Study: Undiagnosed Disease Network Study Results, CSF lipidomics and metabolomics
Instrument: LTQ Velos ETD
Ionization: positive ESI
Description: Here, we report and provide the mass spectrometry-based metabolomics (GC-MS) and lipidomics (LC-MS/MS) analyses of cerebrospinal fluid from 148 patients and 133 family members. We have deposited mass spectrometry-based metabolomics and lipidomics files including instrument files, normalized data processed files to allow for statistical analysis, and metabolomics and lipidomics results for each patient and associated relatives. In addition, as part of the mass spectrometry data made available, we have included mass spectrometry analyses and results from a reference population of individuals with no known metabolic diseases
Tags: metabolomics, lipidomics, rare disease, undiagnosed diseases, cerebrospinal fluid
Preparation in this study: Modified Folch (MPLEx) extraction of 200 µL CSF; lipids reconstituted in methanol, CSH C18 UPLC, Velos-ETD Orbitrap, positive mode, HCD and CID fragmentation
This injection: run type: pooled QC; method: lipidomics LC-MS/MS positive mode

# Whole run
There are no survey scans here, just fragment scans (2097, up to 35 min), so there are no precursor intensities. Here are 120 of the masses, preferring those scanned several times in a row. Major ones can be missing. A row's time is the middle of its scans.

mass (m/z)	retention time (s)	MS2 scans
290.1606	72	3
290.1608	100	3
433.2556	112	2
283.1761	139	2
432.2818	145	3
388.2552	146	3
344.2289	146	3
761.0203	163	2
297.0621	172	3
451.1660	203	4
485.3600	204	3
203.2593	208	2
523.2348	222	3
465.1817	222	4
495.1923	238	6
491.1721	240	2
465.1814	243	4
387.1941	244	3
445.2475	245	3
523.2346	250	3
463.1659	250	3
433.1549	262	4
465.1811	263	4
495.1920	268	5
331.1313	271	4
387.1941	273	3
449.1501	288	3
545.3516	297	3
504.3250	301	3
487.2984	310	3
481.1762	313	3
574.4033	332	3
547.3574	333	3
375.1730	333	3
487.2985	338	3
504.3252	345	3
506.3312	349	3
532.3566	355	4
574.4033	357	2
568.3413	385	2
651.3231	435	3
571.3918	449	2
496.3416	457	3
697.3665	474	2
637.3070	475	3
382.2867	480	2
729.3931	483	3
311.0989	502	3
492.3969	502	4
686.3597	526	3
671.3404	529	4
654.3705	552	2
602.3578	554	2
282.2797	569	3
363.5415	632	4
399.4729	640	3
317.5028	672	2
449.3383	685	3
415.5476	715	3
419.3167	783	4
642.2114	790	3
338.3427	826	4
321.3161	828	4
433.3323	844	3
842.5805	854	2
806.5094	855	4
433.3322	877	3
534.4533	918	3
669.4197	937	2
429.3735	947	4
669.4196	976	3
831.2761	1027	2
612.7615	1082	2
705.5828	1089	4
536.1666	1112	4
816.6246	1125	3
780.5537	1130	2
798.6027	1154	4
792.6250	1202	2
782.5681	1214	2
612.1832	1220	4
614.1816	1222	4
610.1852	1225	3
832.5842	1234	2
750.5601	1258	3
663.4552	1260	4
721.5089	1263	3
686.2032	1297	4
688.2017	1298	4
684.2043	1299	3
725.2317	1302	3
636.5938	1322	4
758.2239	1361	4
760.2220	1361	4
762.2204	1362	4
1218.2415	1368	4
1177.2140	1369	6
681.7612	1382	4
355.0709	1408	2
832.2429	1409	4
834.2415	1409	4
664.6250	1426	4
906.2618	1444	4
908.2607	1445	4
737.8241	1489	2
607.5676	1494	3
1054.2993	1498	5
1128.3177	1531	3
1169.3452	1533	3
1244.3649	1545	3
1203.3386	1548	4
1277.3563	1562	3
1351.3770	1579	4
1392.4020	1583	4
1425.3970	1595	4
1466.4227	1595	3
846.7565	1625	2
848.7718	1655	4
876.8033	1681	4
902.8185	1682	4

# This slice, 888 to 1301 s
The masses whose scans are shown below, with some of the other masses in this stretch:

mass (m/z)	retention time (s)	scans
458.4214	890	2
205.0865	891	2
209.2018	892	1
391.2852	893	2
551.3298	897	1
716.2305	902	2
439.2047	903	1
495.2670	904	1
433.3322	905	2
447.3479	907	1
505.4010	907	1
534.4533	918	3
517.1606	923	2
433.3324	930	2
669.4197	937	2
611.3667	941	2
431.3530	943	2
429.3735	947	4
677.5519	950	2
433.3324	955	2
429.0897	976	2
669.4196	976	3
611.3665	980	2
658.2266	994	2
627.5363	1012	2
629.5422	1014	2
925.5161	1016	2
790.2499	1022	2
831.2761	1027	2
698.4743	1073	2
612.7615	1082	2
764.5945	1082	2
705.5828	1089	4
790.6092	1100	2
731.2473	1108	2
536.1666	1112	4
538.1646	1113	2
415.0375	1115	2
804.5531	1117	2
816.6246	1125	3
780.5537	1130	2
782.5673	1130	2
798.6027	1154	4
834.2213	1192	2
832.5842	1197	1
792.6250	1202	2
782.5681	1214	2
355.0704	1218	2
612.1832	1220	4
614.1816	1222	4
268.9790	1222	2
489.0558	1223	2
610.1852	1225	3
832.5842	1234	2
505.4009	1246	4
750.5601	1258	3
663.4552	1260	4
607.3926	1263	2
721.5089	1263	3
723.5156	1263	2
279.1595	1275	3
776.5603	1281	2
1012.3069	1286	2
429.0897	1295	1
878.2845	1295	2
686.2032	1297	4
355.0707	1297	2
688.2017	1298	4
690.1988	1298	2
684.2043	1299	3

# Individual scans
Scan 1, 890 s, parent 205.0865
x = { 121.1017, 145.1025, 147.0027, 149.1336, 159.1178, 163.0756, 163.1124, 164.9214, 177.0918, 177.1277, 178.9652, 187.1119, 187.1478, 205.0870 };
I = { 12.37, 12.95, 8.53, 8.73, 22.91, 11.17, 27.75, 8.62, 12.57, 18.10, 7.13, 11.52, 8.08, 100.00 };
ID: Ion formula probably C12H13O3+. A better scan would help confirm this.

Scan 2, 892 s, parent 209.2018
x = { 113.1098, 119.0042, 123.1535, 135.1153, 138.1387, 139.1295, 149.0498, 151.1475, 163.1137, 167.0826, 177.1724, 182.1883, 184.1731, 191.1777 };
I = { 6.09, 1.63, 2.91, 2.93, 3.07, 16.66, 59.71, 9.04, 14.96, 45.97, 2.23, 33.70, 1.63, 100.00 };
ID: Likely siloxane background ion. A better scan would help confirm this.

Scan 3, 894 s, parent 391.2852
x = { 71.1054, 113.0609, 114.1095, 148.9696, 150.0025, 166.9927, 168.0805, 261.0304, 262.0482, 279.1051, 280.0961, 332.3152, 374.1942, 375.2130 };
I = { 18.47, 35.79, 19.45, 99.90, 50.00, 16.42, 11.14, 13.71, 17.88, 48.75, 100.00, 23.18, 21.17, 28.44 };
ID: Ion formula probably C24H39O4+. Some main peaks are unassigned, so the spectrum may be mixed.

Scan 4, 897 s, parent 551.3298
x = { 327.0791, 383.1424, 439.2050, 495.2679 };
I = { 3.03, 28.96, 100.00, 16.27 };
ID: [M+H]+ of C34H47O4P; best candidate, uncertain: bis(2,4-ditert-butylphenyl) phenyl phosphate, CC(C)(C)c1ccc(OP(=O)(Oc2ccccc2)Oc2ccc(C(C)(C)C)cc2C(C)(C)C)c(C(C)(C)C)c1. Class: Organic phosphoric acids and derivatives.
Peak formulas, by exact mass:
- 495.2679 = C30H40O4P+
- 439.2050 = C26H32O4P+
- 383.1424 = C22H24O4P+
Ranked candidates for C34H47O4P [M+H]+:
- bis(2,4-ditert-butylphenyl) phenyl phosphate, CC(C)(C)c1ccc(OP(=O)(Oc2ccccc2)Oc2ccc(C(C)(C)C)cc2C(C)(C)C)c(C(C)(C)C)c1 (55%)
- other (45%)

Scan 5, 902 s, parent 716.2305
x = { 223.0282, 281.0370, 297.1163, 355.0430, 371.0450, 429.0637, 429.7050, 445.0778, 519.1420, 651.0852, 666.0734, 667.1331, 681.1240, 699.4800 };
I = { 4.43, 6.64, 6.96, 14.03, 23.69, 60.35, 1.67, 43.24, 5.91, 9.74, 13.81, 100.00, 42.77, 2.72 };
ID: Likely siloxane background ion. A better scan would help confirm this.

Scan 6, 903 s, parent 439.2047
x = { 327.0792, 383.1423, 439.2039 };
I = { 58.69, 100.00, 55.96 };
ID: Ion C26H32O4P+, likely [M+H]+ of C26H31O4P; structure open.
Peak formulas, by exact mass:
- 439.2039 = precursor
- 383.1423 = C22H24O4P+
- 327.0792 = C18H16O4P+

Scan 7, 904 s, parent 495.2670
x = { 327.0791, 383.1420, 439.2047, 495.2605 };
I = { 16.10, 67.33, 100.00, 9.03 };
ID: [M+H]+ of C30H39O4P; best candidate, uncertain: tris(4-tert-butylphenyl) phosphate, CC(C)(C)c1ccc(OP(=O)(Oc2ccc(C(C)(C)C)cc2)Oc2ccc(C(C)(C)C)cc2)cc1. Class: Organic phosphoric acids and derivatives.
Peak formulas, by exact mass:
- 439.2047 = C26H32O4P+
- 383.1420 = C22H24O4P+
- 327.0791 = C18H16O4P+
Ranked candidates for C30H39O4P [M+H]+:
- tris(4-tert-butylphenyl) phosphate, CC(C)(C)c1ccc(OP(=O)(Oc2ccc(C(C)(C)C)cc2)Oc2ccc(C(C)(C)C)cc2)cc1 (53%)
- Tris(tert-butylphenyl) phosphate, CC(C)(C)c1ccccc1OP(=O)(Oc1ccccc1C(C)(C)C)Oc1ccccc1C(C)(C)C (9%)
- tris[4-(2-methylpropyl)phenyl] phosphate, CC(C)Cc1ccc(OP(=O)(Oc2ccc(CC(C)C)cc2)Oc2ccc(CC(C)C)cc2)cc1 (6%)
- other (32%)

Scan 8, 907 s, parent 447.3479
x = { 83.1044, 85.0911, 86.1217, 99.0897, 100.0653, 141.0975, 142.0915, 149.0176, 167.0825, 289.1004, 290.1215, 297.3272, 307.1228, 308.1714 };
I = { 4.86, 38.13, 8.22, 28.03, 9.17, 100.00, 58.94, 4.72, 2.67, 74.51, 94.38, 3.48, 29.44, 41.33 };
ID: Ion formula probably C28H47O4+. A better scan would help confirm this. Some main peaks are unassigned, so the spectrum may be mixed.

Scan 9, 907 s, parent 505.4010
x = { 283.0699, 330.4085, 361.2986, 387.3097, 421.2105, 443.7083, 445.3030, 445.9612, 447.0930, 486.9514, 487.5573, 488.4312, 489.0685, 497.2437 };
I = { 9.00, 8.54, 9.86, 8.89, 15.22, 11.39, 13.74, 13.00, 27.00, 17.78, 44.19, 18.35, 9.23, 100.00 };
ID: Ion formula probably C30H53N2O4+. A better scan would help confirm this. Some main peaks are unassigned, so the spectrum may be mixed.

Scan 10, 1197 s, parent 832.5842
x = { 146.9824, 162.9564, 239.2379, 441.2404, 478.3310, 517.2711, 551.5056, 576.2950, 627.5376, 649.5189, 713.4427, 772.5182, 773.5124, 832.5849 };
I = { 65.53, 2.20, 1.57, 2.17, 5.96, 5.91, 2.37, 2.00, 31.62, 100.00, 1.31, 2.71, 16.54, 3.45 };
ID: The ion is C46H84NNaO8P+. Class: Glycerophospholipids.
Peak formulas, by exact mass:
- 832.5849 = precursor
- 773.5124 = C43H75NaO8P+
- 627.5376 = C41H71O4+
- 517.2711 = C27H43NaO6P+
- 146.9824 = C2H5NaO4P+

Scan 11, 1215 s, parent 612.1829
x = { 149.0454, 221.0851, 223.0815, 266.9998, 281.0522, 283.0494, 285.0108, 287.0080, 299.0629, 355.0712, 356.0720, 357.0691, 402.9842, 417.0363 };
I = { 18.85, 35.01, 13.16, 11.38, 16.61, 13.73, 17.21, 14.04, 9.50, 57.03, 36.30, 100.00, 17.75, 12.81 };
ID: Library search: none. No confident formula. Fragments with one fitting formula: 149.0454 C5H9O5+.

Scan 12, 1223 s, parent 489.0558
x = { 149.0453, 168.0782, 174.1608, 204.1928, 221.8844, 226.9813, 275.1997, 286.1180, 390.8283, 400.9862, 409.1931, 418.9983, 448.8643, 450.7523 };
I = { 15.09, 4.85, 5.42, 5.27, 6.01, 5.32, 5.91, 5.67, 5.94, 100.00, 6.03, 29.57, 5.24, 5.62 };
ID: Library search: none. No confident formula. Fragments with one fitting formula: 174.1608 C8H20N3O+, 149.0453 C5H9O5+.

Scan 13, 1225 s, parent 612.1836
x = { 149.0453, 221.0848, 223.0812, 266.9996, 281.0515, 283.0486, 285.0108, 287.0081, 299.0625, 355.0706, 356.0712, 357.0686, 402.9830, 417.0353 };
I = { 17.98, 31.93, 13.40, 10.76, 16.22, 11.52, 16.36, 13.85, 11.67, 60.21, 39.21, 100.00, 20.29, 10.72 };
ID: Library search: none. No confident formula. Fragments with one fitting formula: 149.0453 C5H9O5+.

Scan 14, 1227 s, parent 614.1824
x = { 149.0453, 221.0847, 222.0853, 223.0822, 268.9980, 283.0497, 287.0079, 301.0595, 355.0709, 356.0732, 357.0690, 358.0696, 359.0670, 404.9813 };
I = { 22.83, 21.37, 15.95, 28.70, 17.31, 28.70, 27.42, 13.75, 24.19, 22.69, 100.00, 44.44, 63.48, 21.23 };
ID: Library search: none. No confident formula. Fragments with one fitting formula: 149.0453 C5H9O5+.

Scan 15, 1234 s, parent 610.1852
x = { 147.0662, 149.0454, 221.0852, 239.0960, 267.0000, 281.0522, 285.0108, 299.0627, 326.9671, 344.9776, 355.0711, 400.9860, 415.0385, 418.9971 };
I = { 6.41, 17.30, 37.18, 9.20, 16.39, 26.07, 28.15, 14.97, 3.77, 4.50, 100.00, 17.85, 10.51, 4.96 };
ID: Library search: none. No confident formula. Fragments with one fitting formula: 149.0454 C5H9O5+, 147.0662 C6H11O4+.

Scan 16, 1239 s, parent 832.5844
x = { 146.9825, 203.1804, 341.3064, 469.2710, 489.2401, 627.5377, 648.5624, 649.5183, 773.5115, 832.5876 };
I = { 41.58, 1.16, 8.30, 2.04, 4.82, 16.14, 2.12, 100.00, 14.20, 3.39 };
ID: Tentatively the lipid PC 38:4 (C46H84NO8P, [M+Na]+).
Peak formulas, by exact mass:
- 832.5876 = precursor
- 773.5115 = C43H75NaO8P+
- 627.5377 = C41H71O4+
- 489.2401 = C25H39NaO6P+
- 341.3064 = C21H41O3+
- 146.9825 = C2H5NaO4P+

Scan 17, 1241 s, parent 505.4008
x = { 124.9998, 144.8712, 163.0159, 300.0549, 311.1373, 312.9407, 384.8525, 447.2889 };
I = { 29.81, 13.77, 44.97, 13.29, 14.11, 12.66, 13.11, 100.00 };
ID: Ion formula probably C30H53N2O4+. A better scan would help confirm this. Some main peaks are unassigned, so the spectrum may be mixed.

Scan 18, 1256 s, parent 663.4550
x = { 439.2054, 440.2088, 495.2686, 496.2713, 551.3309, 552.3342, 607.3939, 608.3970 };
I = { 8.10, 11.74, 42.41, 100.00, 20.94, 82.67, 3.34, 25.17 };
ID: [M+H]+ of C42H63O4P; best candidate, uncertain: Tris(2,4-di-tert-butylphenyl)phosphate, CC(C)(C)c1ccc(OP(=O)(Oc2ccc(C(C)(C)C)cc2C(C)(C)C)Oc2ccc(C(C)(C)C)cc2C(C)(C)C)c(C(C)(C)C)c1.

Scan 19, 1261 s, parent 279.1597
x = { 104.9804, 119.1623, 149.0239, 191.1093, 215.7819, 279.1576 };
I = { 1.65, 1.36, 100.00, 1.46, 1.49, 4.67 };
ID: Ion C16H23O4+, likely [M+H]+ of C16H22O4; structure open. Class: Benzene and substituted derivatives.
Peak formulas, by exact mass:
- 279.1576 = precursor
- 149.0239 = C8H5O3+
Ranked candidates for C16H22O4 [M+H]+:
- Dibutyl phthalate, CCCCOC(=O)c1ccccc1C(=O)OCCCC (27%)
- Diisobutyl phthalate, CC(C)COC(=O)c1ccccc1C(=O)OCC(C)C (7%)
- Octyl hydrogen phthalate, CCCCCCCCOC(=O)c1ccccc1C(=O)O (7%)
- other (59%)

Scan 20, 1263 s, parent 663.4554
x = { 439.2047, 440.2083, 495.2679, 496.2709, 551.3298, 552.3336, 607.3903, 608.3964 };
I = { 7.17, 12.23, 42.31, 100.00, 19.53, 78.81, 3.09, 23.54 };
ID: [M+H]+ of C42H63O4P; best candidate, uncertain: Tris(2,4-di-tert-butylphenyl)phosphate, CC(C)(C)c1ccc(OP(=O)(Oc2ccc(C(C)(C)C)cc2C(C)(C)C)Oc2ccc(C(C)(C)C)cc2C(C)(C)C)c(C(C)(C)C)c1.

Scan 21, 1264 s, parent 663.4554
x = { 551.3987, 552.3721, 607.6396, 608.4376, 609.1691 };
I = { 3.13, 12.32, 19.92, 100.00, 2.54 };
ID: [M+H]+ of C42H63O4P, probably Tris(2,4-di-tert-butylphenyl)phosphate, CC(C)(C)c1ccc(OP(=O)(Oc2ccc(C(C)(C)C)cc2C(C)(C)C)Oc2ccc(C(C)(C)C)cc2C(C)(C)C)c(C(C)(C)C)c1. Class: Organic phosphoric acids and derivatives. A better scan would help confirm this.
Peak formulas, by exact mass:
- 608.4376 = C39H61O3P+•
Ranked candidates for C42H63O4P [M+H]+:
- Tris(2,4-di-tert-butylphenyl)phosphate, CC(C)(C)c1ccc(OP(=O)(Oc2ccc(C(C)(C)C)cc2C(C)(C)C)Oc2ccc(C(C)(C)C)cc2C(C)(C)C)c(C(C)(C)C)c1 (77%)
- other (23%)

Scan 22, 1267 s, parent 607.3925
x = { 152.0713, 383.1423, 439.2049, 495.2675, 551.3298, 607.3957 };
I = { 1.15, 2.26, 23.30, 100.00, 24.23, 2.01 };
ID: Ion C38H56O4P+, likely [M+H]+ of C38H55O4P; structure open. Class: Organic phosphoric acids and derivatives.
Peak formulas, by exact mass:
- 607.3957 = precursor
- 551.3298 = C34H48O4P+
- 495.2675 = C30H40O4P+
- 439.2049 = C26H32O4P+
Ranked candidates for C38H55O4P [M+H]+:
- CC(C)(C)c1ccc(OP(=O)(Oc2ccc(C(C)(C)C)cc2C(C)(C)C)Oc2ccc(C(C)(C)C)cc2C(C)(C)C)cc1 (in silico) (16%)
- (2-tert-butylphenyl) bis(2,4-ditert-butylphenyl) phosphate, CC(C)(C)c1ccc(OP(=O)(Oc2ccccc2C(C)(C)C)Oc2ccc(C(C)(C)C)cc2C(C)(C)C)c(C(C)(C)C)c1 (4%)
- other (80%)

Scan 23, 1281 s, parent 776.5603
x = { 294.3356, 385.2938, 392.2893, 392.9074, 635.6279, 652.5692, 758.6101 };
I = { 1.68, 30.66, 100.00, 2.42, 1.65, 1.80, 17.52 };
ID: Ion formula probably C45H79NO7P+. A better scan would help confirm this.

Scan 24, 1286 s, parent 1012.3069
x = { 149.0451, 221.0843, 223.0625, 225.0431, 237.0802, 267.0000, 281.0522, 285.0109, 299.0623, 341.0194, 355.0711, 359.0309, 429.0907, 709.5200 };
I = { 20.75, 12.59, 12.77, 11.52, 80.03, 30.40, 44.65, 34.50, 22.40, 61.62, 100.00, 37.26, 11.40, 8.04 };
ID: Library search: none. No confident formula. Fragments with one fitting formula: 149.0451 C5H9O5+.

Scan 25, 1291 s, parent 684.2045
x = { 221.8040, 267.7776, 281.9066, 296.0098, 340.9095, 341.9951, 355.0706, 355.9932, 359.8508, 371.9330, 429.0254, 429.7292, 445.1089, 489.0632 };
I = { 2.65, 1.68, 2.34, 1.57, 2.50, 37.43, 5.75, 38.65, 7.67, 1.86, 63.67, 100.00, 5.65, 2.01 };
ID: Likely siloxane background ion. A better scan would help confirm this.

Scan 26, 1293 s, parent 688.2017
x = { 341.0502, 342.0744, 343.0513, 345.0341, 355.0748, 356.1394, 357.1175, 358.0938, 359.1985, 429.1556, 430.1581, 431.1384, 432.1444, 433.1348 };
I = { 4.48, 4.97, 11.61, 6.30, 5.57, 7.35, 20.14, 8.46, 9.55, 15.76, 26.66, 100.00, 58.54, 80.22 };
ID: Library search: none. Ranked ion formulas (unconfirmed): C34H35NNaO13+ 0.24.

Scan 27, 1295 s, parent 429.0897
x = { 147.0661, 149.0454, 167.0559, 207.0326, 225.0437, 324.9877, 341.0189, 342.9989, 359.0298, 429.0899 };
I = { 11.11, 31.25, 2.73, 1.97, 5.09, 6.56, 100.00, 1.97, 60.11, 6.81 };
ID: Likely siloxane background ion.

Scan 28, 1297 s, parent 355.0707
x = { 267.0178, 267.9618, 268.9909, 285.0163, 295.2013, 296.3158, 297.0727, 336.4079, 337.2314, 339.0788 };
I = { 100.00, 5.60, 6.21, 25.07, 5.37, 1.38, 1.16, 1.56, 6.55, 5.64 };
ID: Likely siloxane background ion. A better scan would help confirm this.

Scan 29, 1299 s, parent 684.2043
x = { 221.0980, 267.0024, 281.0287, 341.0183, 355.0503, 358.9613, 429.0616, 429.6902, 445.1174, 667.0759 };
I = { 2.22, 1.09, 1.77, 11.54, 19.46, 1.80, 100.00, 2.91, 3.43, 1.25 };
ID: Likely siloxane background ion. A better scan would help confirm this.

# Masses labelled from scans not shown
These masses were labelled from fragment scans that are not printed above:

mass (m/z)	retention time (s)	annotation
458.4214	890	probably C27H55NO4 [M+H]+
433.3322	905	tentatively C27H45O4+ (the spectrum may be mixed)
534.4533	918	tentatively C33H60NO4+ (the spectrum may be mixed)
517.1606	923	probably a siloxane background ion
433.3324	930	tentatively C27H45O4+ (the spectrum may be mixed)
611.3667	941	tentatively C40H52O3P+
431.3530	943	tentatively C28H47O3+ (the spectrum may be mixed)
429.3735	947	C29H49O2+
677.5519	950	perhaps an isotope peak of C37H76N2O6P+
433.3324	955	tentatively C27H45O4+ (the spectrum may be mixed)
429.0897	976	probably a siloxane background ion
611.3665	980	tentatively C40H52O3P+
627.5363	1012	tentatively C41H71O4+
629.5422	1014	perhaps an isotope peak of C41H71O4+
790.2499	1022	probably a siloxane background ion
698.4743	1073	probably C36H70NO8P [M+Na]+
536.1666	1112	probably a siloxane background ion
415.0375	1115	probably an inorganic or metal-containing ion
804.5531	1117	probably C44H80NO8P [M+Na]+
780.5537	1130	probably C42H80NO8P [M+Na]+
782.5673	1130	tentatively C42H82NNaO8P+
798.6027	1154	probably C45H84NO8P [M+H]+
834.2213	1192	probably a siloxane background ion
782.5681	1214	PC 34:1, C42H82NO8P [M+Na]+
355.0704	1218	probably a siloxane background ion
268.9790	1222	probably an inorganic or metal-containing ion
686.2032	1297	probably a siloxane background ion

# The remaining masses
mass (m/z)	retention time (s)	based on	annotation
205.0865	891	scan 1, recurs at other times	tentatively C12H13O3+ (perhaps background, or a peak's tail)
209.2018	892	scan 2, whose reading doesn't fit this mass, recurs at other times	unknown (perhaps background, or a peak's tail)
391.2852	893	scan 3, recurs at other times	tentatively C24H39O4+ (the spectrum may be mixed) (perhaps background, or a peak's tail)
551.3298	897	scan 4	tentatively bis(2,4-ditert-butylphenyl) phenyl phosphate, C34H47O4P [M+H]+, usually a lab contaminant
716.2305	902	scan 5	probably a siloxane background ion
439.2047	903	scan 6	probably C26H31O4P [M+H]+
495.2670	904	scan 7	tentatively tris(4-tert-butylphenyl) phosphate, C30H39O4P [M+H]+, usually a lab contaminant
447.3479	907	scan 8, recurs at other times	tentatively C28H47O4+ (the spectrum may be mixed) (perhaps background, or a peak's tail)
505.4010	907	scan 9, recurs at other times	tentatively C30H53N2O4+ (the spectrum may be mixed) (perhaps background, or a peak's tail)
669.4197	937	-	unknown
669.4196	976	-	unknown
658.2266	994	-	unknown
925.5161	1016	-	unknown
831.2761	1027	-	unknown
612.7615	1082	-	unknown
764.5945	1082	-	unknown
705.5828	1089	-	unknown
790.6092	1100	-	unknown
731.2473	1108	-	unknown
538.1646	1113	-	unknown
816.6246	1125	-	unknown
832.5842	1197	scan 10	C46H84NNaO8P+
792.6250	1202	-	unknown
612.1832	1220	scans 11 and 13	unknown
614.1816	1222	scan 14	unknown
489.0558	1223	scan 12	unknown
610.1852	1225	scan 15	unknown
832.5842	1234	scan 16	tentatively PC 38:4, C46H84NO8P [M+Na]+
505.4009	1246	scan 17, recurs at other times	tentatively C30H53N2O4+ (the spectrum may be mixed) (perhaps background, or a peak's tail)
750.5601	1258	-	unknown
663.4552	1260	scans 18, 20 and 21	likely Tris(2,4-di-tert-butylphenyl)phosphate, C42H63O4P [M+H]+, usually a lab contaminant
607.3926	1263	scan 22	probably C38H55O4P [M+H]+
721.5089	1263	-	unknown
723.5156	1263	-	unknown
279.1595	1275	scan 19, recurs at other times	probably C16H22O4 [M+H]+ (perhaps background, or a peak's tail)
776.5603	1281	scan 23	tentatively C45H79NO7P+
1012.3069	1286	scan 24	unknown
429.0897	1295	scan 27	probably a siloxane background ion
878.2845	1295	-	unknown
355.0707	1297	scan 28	probably a siloxane background ion
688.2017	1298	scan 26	unknown
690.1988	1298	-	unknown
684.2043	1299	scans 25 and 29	probably a siloxane background ion